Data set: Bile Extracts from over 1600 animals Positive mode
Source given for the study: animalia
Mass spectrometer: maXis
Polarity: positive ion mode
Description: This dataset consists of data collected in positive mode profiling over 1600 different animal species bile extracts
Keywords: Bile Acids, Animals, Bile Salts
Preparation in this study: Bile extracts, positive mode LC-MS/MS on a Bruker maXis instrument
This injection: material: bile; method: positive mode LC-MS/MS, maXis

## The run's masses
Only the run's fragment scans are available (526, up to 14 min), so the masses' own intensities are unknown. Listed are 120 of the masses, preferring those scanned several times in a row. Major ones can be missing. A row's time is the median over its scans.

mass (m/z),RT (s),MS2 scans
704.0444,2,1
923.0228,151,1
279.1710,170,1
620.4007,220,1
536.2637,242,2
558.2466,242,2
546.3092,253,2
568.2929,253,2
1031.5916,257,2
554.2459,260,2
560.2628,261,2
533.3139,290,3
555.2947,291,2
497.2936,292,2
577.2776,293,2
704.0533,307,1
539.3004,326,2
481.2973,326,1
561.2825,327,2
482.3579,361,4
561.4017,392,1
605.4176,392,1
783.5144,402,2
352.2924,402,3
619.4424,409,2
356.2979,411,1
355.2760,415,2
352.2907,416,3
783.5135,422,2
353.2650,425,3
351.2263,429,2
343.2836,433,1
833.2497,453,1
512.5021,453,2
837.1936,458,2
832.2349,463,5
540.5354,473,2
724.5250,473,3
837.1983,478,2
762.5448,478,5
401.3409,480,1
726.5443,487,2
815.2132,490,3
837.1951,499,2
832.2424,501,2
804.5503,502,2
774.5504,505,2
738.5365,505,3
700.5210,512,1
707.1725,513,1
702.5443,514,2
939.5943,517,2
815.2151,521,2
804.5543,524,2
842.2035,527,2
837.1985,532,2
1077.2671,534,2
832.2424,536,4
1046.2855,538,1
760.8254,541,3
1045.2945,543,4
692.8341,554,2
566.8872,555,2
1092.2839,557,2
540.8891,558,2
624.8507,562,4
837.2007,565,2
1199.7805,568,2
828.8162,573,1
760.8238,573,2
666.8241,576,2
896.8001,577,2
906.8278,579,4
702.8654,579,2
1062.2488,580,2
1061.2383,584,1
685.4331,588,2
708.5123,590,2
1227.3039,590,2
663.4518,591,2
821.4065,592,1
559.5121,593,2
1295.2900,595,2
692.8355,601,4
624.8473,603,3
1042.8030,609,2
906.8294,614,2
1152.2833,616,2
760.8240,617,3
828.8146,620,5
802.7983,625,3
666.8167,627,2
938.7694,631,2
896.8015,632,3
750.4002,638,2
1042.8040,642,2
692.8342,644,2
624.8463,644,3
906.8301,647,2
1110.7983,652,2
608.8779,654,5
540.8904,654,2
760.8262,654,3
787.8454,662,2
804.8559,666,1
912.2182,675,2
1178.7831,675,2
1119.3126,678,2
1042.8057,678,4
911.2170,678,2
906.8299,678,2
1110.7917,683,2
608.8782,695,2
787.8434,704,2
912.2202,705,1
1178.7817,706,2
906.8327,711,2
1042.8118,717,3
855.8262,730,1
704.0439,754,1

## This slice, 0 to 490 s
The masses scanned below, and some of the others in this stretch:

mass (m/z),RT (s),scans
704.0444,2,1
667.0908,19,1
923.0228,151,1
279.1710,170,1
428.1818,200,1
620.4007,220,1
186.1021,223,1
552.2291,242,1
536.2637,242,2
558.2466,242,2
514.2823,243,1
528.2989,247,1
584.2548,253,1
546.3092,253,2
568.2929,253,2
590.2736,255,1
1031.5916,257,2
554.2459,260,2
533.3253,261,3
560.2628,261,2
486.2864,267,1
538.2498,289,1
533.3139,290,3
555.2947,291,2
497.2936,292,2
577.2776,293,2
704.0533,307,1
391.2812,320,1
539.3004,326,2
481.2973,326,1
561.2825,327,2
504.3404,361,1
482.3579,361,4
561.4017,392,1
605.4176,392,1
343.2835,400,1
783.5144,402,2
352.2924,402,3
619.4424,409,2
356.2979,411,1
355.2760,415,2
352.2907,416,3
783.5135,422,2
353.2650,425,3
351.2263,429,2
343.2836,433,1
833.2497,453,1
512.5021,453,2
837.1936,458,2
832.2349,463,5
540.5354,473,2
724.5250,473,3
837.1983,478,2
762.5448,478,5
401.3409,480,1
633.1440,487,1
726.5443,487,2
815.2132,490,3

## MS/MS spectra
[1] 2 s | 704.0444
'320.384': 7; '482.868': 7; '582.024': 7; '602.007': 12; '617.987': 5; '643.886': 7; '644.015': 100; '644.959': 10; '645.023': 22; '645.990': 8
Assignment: Formula C19H21ClF3N3O20 ([M+H]+), rings plus double bonds: 9. No structure assigned.
Peak formulas, by exact mass:
644.015 = C18H18ClF3NO19+ loss of CH4N2O
645.023 = C17H20ClF2N2O20+ loss of C2H2FN
645.990 = C17H16ClF3NO20+ loss of C2H6N2

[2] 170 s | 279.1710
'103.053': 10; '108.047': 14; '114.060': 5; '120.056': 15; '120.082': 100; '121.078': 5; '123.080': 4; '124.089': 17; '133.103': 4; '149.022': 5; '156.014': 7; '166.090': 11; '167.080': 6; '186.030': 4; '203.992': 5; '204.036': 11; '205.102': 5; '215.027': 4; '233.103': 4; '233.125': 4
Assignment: Likely formula C15H22N2O3 ([M+H]+, ion C15H23N2O3+). Confidence 0.91. Likely class: Carboxylic acids and derivatives.
Peak formulas, by exact mass:
103.053 = C8H7+
120.082 = C8H10N+
123.080 = C8H11O+
149.022 = C8H5O3+

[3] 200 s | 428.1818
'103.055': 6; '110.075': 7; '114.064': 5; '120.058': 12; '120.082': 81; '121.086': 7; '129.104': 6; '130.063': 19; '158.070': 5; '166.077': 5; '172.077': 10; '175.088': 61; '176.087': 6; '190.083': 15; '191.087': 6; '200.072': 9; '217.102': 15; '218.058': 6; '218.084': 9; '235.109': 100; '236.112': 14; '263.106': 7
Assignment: [M+H]+ of C22H25N3O6; probably Asp-Phe-Phe, NC(CC(=O)O)C(=O)NC(Cc1ccccc1)C(=O)NC(Cc1ccccc1)C(=O)O or a near isomer. Confidence 0.71. Likely class: Polypeptides.
Peak formulas, by exact mass:
103.055 = C8H7+
120.082 = C8H10N+
158.070 = C9H8N3+
172.077 = C11H10NO+
190.083 = C6H12N3O4+
200.072 = C12H10NO2+
217.102 = C17H13+
218.058 = C15H8NO+
235.109 = C12H15N2O3+
263.106 = C18H15O2+

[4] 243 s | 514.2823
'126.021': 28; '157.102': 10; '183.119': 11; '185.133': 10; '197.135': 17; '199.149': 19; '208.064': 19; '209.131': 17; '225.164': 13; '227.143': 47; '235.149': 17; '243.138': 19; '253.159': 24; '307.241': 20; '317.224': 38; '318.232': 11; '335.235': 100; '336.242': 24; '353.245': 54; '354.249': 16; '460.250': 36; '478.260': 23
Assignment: Tentatively 7-oxo-taurodeoxycholate, CC(CCC(=O)NCCS(=O)(=O)O)C1CCC2C3C(=O)CC4CC(O)CCC4(C)C3CC(O)C12C (C26H43NO7S, [M+H]+). Confidence 0.70. Likely class: Steroids and steroid derivatives.
Ranked candidates for C26H43NO7S [M+H]+:
7-oxo-taurodeoxycholate, CC(CCC(=O)NCCS(=O)(=O)O)C1CCC2C3C(=O)CC4CC(O)CCC4(C)C3CC(O)C12C, p=0.70
other, p=0.30
Peak formulas, by exact mass:
126.021 = C2H8NO3S+
157.102 = C12H13+
183.119 = C11H19S+
185.133 = C14H17+
197.135 = C12H21S+
199.149 = C15H19+
208.064 = C7H14NO4S+
209.131 = C16H17+
225.164 = C17H21+
227.143 = C16H19O+
243.138 = C16H19O2+
253.159 = C18H21O+
307.241 = C23H31+
317.224 = C24H29+
335.235 = C24H31O+
353.245 = C24H33O2+
460.250 = C26H38NO4S+ loss of 3 H2O
478.260 = C26H40NO5S+ loss of 2 H2O

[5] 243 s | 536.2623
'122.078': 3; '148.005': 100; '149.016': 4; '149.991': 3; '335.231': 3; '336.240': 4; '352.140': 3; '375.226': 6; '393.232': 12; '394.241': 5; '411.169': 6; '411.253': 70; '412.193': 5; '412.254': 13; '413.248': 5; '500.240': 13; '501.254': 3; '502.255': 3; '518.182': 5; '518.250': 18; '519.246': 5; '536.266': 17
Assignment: Comes out with scan 4, and the two masses fit one molecule, C26H43NO7S, as [M+H]+ there and [M+Na]+ here. Going by this scan only: Level 3: C26H43NO7S | [M+Na]+ | CC(CCC(=O)NCCS(=O)(=O)O)C1CCC2C3C(O)CC4CC(=O)CCC4(C)C3CC(O)C12C or isomer.
Peak formulas, by exact mass:
336.240 = C16H34NO6+
412.254 = C22H38NO4S+
536.266 = C26H43NNaO7S+ precursor

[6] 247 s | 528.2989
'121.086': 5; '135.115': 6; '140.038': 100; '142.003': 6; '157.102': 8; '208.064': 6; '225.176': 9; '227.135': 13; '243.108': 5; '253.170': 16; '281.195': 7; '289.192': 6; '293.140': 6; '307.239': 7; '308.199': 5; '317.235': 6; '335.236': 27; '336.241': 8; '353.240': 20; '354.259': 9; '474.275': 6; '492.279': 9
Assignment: Best ion formula, uncertain: C27H46NO7S+. Confidence 0.52. Likely class: Steroids and steroid derivatives.
Peak formulas, by exact mass:
121.086 = C5H13O3+
140.038 = C3H10NO3S+
157.102 = C12H13+
208.064 = C7H14NO4S+
289.192 = C22H25+
335.236 = C24H31O+
492.279 = C27H42NO5S+ loss of 2 H2O

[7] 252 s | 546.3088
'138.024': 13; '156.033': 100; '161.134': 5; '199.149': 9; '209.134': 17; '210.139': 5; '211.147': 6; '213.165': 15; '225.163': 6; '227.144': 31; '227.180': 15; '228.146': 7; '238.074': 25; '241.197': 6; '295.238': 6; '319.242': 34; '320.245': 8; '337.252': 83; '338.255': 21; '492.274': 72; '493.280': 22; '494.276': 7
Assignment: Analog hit: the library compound | CC(CCC(=O)NC(CS(=O)(=O)O)C(=O)O)C1CCC2C3C(O)CC4CC(O)CCC4(C)C3CC(O)C12C | [M+H]+ | delta -13.9793 | +H2 -O. So [M+H]+ of C27H47NO8S. Probably a carbonyl reduced to CH2; the site is not known.
Peak formulas, by exact mass:
156.033 = C3H10NO4S+
161.134 = C9H21S+
199.149 = C15H19+
209.134 = C16H17+
211.147 = C16H19+
213.165 = C16H21+
225.163 = C17H21+
227.180 = C17H23+
238.074 = C8H16NO5S+
337.252 = C24H33O+

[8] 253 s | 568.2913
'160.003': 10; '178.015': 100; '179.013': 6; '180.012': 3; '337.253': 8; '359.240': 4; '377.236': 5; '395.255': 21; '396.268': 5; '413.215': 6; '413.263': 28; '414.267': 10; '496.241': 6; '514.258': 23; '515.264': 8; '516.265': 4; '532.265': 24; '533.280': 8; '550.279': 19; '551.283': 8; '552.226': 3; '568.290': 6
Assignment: Appears at about the same time as scan 7, and together they fit one molecule, C27H47NO8S, as [M+H]+ there and [M+Na]+ here. Tentatively CC(CCC(=O)NC(CO)CS(=O)(=O)O)C1CCC2C3C(O)CC4CC(O)CCC4(C)C3CC(O)C12C (C27H47NO8S, [M+Na]+). Confidence 0.66. Likely class: Steroids and steroid derivatives.
Ranked candidates for C27H47NO8S [M+Na]+:
CC(CCC(=O)NC(CO)CS(=O)(=O)O)C1CCC2C3C(O)CC4CC(O)CCC4(C)C3CC(O)C12C, p=0.66
other, p=0.34
Peak formulas, by exact mass:
377.236 = C19H37O5S+
413.263 = C24H38NaO4+
550.279 = C27H45NNaO7S+ loss of H2O
568.290 = C27H47NNaO8S+ precursor

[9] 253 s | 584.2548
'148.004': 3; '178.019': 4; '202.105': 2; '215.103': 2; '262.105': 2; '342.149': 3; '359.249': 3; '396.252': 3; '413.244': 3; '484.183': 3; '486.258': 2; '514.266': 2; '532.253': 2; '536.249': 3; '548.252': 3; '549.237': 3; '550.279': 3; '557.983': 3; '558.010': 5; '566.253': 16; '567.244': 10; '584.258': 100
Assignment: Mass differences fit CH4S to 536.249. No formula scored well. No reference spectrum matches.

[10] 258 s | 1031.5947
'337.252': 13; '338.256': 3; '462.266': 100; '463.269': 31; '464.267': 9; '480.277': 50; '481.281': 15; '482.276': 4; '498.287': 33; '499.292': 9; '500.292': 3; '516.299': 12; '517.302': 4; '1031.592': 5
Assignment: Composition C52H91N2O14S2+; not identified further. Confidence 1.00. Likely class: Steroids and steroid derivatives.

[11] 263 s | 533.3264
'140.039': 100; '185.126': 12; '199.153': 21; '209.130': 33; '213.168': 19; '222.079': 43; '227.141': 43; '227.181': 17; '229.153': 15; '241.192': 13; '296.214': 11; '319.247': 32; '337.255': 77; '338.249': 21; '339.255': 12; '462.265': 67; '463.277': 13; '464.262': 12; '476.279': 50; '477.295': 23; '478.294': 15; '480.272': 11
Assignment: [M+NH4]+ of C26H45NO7S: Taurocholic acid, CC(CCC(=O)NCCS(=O)(=O)O)C1CCC2C3C(O)CC4CC(O)CCC4(C)C3CC(O)C12C, or an isomer much like it. Confidence 0.93. Likely class: Steroids and steroid derivatives.
Ranked candidates for C26H45NO7S [M+NH4]+:
Taurocholic acid, CC(CCC(=O)NCCS(=O)(=O)O)C1CCC2C3C(O)CC4CC(O)CCC4(C)C3CC(O)C12C, p=0.48
CC(CCC(=O)NCCS(=O)(=O)O)C1CCC2C3(O)CCC4CC(O)CCC4(C)C3CC(O)C12C, p=0.07
CC(CCC(=O)NCCS(=O)(=O)O)C1CCC2C3CC(O)C4CC(O)CCC4(C)C3CC(O)C12C, p=0.05
CC(CCC(=O)N(C)CCS(=O)(=O)O)C1CCC2C1C(O)CC1C2C(O)CC2CC(O)CCC21C (in silico), p=0.03
other, p=0.37
Peak formulas, by exact mass:
199.153 = C12H23S+
213.168 = C13H25S+
222.079 = C8H16NO4S+
227.141 = C16H19O+
229.153 = C11H21N2O3+
462.265 = C26H40NO4S+
477.295 = C23H45N2O6S+ loss of C3H4O

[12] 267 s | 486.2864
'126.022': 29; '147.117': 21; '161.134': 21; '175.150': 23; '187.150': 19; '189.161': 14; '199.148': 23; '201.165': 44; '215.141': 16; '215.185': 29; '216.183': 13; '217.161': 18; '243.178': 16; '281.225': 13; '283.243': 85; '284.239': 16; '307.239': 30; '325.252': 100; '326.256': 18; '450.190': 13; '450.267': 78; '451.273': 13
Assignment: [M+H]+ of C25H43NO6S; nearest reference CC(CC(=O)NCCS(=O)(=O)O)C1CCC2C3C(O)CC4CC(O)CCC4(C)C3CCC12C, or a close isomer.
Peak formulas, by exact mass:
126.022 = C2H8NO3S+
147.117 = C11H15+
175.150 = C10H23S+
187.150 = C11H23S+
199.148 = C15H19+
201.165 = C15H21+
215.141 = C15H19O+
217.161 = C12H25OS+
243.178 = C14H27OS+
307.239 = C23H31+
325.252 = C23H33O+
450.267 = C25H40NO4S+ loss of 2 H2O

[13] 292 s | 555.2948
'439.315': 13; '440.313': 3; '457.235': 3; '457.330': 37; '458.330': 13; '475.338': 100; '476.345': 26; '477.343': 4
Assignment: Likely formula C27H48O8S ([M+Na]+, ion C27H48NaO8S+). Confidence 0.98. Likely class: Steroids and steroid derivatives.
Peak formulas, by exact mass:
457.330 = C27H46NaO4+ loss of H2O4S
475.338 = C27H48NaO5+ loss of SO3

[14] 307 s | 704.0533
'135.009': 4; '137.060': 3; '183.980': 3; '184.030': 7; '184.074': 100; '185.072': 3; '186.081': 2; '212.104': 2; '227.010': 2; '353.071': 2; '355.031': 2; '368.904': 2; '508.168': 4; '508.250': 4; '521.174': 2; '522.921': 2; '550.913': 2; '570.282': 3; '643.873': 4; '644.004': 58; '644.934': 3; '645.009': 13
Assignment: Best formula C18H20F3N3O23 as [M+H]+; not identified further.

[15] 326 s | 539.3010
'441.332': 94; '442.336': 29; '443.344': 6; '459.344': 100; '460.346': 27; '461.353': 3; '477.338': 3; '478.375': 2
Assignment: Likely formula C27H48O7S ([M+Na]+, ion C27H48NaO7S+). Confidence 0.98. Likely class: Steroids and steroid derivatives.
Peak formulas, by exact mass:
441.332 = C27H46NaO3+ loss of H2O4S
459.344 = C27H48NaO4+ loss of SO3

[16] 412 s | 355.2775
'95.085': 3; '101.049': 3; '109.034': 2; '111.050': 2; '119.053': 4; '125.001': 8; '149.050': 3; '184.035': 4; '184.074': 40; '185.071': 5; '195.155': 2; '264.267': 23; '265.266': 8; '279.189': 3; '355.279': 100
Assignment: Candidate ion formulas, none certain: C20H39N2OS+, score 0.33. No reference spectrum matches.

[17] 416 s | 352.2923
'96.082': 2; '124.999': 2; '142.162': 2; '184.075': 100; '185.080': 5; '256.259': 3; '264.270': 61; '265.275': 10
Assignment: Candidate ion formulas, none certain: C20H38N3O2+, score 0.09. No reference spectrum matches.

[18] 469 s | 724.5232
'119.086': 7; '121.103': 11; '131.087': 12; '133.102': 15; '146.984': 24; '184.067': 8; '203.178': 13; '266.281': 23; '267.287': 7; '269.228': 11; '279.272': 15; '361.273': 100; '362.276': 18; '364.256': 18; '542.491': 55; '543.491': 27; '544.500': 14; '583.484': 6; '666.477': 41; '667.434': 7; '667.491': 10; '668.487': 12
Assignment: Composition C41H75NO7P+; not identified further. Confidence 0.99. Likely class: Glycerophospholipids.
Peak formulas, by exact mass:
119.086 = C9H11+
131.087 = C10H11+
133.102 = C10H13+
146.984 = C4H4O4P+
203.178 = C15H23+
269.228 = C20H29+
361.273 = C23H37O3+
542.491 = C36H64NO2+
583.484 = C35H68O4P+

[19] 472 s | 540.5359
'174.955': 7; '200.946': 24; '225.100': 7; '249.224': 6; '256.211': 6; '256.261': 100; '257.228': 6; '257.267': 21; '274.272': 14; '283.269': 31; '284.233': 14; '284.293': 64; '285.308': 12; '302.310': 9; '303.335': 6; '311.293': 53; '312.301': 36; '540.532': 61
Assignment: Best ion formula, uncertain: C34H70NO3+. This scan alone may not settle the call.

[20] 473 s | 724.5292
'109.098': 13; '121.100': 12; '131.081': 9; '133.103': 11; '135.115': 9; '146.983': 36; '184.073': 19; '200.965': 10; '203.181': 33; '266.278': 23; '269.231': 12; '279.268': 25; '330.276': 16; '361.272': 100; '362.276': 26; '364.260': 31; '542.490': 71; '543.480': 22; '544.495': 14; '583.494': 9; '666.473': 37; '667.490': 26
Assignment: Best ion formula, uncertain: C41H75NO7P+. This scan alone may not settle the call. Confidence 0.83.
Peak formulas, by exact mass:
121.100 = C9H13+
146.983 = C4H4O4P+
184.073 = C5H15NO4P+
203.181 = C15H23+
279.268 = C19H35O+
361.272 = C23H37O3+
542.490 = C36H64NO2+

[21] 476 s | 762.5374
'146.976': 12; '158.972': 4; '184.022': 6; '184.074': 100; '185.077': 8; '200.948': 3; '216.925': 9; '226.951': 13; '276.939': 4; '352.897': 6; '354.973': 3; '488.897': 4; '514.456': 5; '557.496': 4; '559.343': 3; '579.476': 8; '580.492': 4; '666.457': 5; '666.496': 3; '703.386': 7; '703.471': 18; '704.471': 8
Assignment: Composition C42H78NNaO7P+; not identified further. Confidence 0.98. Likely class: Glycerophospholipids.
Peak formulas, by exact mass:
703.471 = C39H69NaO7P+ loss of C3H9N

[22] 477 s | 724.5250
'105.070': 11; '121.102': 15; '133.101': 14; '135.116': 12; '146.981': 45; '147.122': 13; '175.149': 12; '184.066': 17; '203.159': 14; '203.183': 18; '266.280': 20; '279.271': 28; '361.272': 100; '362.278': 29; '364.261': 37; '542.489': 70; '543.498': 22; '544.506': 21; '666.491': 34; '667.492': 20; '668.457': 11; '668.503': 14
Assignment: A weak lead: PE O-36:5, C41H74NO7P, [M+H]+. Confidence 0.53.
Peak formulas, by exact mass:
105.070 = C8H9+
121.102 = C9H13+
133.101 = C10H13+
135.116 = C10H15+
175.149 = C13H19+
361.272 = C23H37O3+
544.506 = C36H66NO2+
666.491 = C38H69NO6P+ loss of C3H6O
668.503 = C38H71NO6P+ loss of C3H4O

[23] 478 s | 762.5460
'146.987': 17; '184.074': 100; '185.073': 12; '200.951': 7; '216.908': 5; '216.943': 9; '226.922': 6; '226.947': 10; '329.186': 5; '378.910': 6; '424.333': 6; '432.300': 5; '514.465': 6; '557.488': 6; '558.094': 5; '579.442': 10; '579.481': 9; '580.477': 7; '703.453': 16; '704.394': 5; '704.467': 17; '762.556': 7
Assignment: Composition C42H78NNaO7P+; not identified further. Confidence 0.96. Likely class: Glycerophospholipids. This scan alone may not settle the call.
Peak formulas, by exact mass:
704.467 = C38H68NNaO7P+ loss of C4H10

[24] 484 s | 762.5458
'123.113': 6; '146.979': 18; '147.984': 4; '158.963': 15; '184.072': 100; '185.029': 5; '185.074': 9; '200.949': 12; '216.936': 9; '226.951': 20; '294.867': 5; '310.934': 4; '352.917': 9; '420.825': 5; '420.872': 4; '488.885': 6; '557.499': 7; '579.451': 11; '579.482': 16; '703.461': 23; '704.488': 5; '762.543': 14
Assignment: Best ion formula, uncertain: C42H78NNaO7P+. This scan alone may not settle the call. Confidence 0.82.
Peak formulas, by exact mass:
703.461 = C39H69NaO7P+ loss of C3H9N
762.543 = C42H78NNaO7P+ precursor

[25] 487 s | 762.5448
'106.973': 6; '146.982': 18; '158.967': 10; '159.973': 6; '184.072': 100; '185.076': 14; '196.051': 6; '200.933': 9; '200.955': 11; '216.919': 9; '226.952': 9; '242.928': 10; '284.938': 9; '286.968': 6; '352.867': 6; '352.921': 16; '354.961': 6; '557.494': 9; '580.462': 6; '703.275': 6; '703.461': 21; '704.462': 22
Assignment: A weak lead: PC 36:5, C44H78NO8P, [M+H-H2O]+. Confidence 0.60.
Peak formulas, by exact mass:
184.072 = C5H15NO4P+
557.494 = C37H65O3+
704.462 = C40H67NO7P+ loss of C4H10

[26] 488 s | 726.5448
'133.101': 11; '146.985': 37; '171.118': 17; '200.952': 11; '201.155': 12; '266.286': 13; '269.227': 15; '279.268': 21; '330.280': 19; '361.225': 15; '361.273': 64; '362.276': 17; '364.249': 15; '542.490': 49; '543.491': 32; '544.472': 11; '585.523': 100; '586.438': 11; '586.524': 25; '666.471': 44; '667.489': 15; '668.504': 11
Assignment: Best ion formula, uncertain: C41H77NO7P+. Confidence 0.61. Likely class: Glycerophospholipids.
Peak formulas, by exact mass:
133.101 = C10H13+
146.985 = C4H4O4P+
171.118 = C13H15+
266.286 = C18H36N+
269.227 = C20H29+
279.268 = C19H35O+
330.280 = C22H36NO+
361.273 = C23H37O3+
364.249 = C21H34NO4+
542.490 = C36H64NO2+
544.472 = C35H62NO3+
585.523 = C39H69O3+
668.504 = C38H71NO6P+ loss of C3H6O

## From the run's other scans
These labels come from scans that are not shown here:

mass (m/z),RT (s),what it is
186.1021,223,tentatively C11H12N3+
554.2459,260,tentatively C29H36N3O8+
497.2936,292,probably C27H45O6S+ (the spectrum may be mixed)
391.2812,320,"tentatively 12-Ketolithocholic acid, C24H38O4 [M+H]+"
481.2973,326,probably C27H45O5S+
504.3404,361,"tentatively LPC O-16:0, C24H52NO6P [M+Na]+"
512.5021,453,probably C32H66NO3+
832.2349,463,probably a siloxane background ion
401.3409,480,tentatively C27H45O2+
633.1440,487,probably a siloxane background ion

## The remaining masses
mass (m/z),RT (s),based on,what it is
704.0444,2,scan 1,probably C19H21ClF3N3O20 [M+H]+
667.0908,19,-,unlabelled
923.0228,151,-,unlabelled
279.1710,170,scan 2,probably C15H22N2O3 [M+H]+
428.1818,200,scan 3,"likely Asp-Phe-Phe or an isomer, C22H25N3O6 [M+H]+"
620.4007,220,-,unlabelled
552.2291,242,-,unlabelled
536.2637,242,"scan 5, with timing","tentatively CC(CCC(=O)NCCS(=O)(=O)O)C1CCC2C3C(O)CC4CC(=O)CCC4(C)C3CC(O)C12C or an isomer, C26H43NO7S [M+Na]+, though it may just be [M+Na]+ of the molecule that gives 514.2823 (tentatively 7-oxo-taurodeoxycholate)"
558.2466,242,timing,probably [M+2Na-H]+ of the molecule that gives 514.2823 (tentatively 7-oxo-taurodeoxycholate)
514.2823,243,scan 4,"tentatively 7-oxo-taurodeoxycholate, C26H43NO7S [M+H]+"
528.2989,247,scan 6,tentatively C27H46NO7S+
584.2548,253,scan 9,unlabelled
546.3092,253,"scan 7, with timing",probably [M+H]+ of the molecule that gives 568.2929 (C27H47NO8S)
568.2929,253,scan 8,"tentatively CC(CCC(=O)NC(CO)CS(=O)(=O)O)C1CCC2C3C(O)CC4CC(O)CCC4(C)C3CC(O)C12C, C27H47NO8S [M+Na]+"
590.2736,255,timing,probably [M+2Na-H]+ of the molecule that gives 568.2929 (C27H47NO8S)
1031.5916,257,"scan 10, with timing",probably [2M+H]+ of the molecule that gives 533.3253 (Taurocholic acid or an isomer)
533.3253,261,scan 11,"Taurocholic acid or an isomer, C26H45NO7S [M+NH4]+"
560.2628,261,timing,probably [M+2Na-H]+ of the molecule that gives 533.3253 (Taurocholic acid or an isomer)
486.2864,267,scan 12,"tentatively CC(CC(=O)NCCS(=O)(=O)O)C1CCC2C3C(O)CC4CC(O)CCC4(C)C3CCC12C or an isomer, C25H43NO6S [M+H]+"
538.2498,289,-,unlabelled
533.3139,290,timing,probably [M+H]+ of the molecule that gives 555.2947 (C27H48O8S)
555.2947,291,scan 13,probably C27H48O8S [M+Na]+
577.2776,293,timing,probably [M+2Na-H]+ of the molecule that gives 555.2947 (C27H48O8S)
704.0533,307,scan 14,probably C18H20F3N3O23 [M+H]+
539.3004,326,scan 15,probably C27H48O7S [M+Na]+
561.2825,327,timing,probably [M+2Na-H]+ of the molecule that gives 539.3004 (C27H48O7S)
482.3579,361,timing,probably [M+H]+ of the molecule that gives 504.3404 (tentatively LPC O-16:0)
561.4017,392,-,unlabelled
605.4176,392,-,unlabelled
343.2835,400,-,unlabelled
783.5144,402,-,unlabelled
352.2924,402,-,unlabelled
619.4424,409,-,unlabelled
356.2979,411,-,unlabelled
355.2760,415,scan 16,unlabelled
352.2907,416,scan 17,unlabelled
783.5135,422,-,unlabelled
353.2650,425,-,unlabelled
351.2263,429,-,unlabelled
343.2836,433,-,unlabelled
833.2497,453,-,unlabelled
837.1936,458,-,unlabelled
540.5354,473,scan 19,tentatively C34H70NO3+
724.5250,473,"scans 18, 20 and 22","tentatively PE O-36:5, C41H74NO7P [M+H]+"
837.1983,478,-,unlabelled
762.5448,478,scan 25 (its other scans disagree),"tentatively PC 36:5, C44H78NO8P [M+H-H2O]+"
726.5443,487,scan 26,tentatively C41H77NO7P+
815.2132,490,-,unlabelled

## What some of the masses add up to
- At 243 s, 2 masses probably come from one molecule, tentatively 7-oxo-taurodeoxycholate (C26H43NO7S): 514.2823 [M+H]+ and 558.2466 [M+2Na-H]+.
- At 253 s, 3 masses probably come from one molecule, tentatively CC(CCC(=O)NC(CO)CS(=O)(=O)O)C1CCC2C3C(O)CC4CC(O)CCC4(C)C3CC(O)C12C (C27H47NO8S): 568.2929 [M+Na]+, 546.3092 [M+H]+ and 590.2736 [M+2Na-H]+.
- At 261 s, 3 masses probably come from one molecule, Taurocholic acid or an isomer (C26H45NO7S): 533.3253 [M+NH4]+, 560.2628 [M+2Na-H]+ and 1031.5916 [2M+H]+.
- At 291 s, 3 masses probably come from one molecule, C27H48O8S: 555.2947 [M+Na]+, 533.3139 [M+H]+ and 577.2776 [M+2Na-H]+.
- At 326 s, 2 masses probably come from one molecule, C27H48O7S: 539.3004 [M+Na]+ and 561.2825 [M+2Na-H]+.
- At 361 s, 2 masses probably come from one molecule, tentatively LPC O-16:0 (C24H52NO6P): 504.3404 [M+Na]+ and 482.3579 [M+H]+.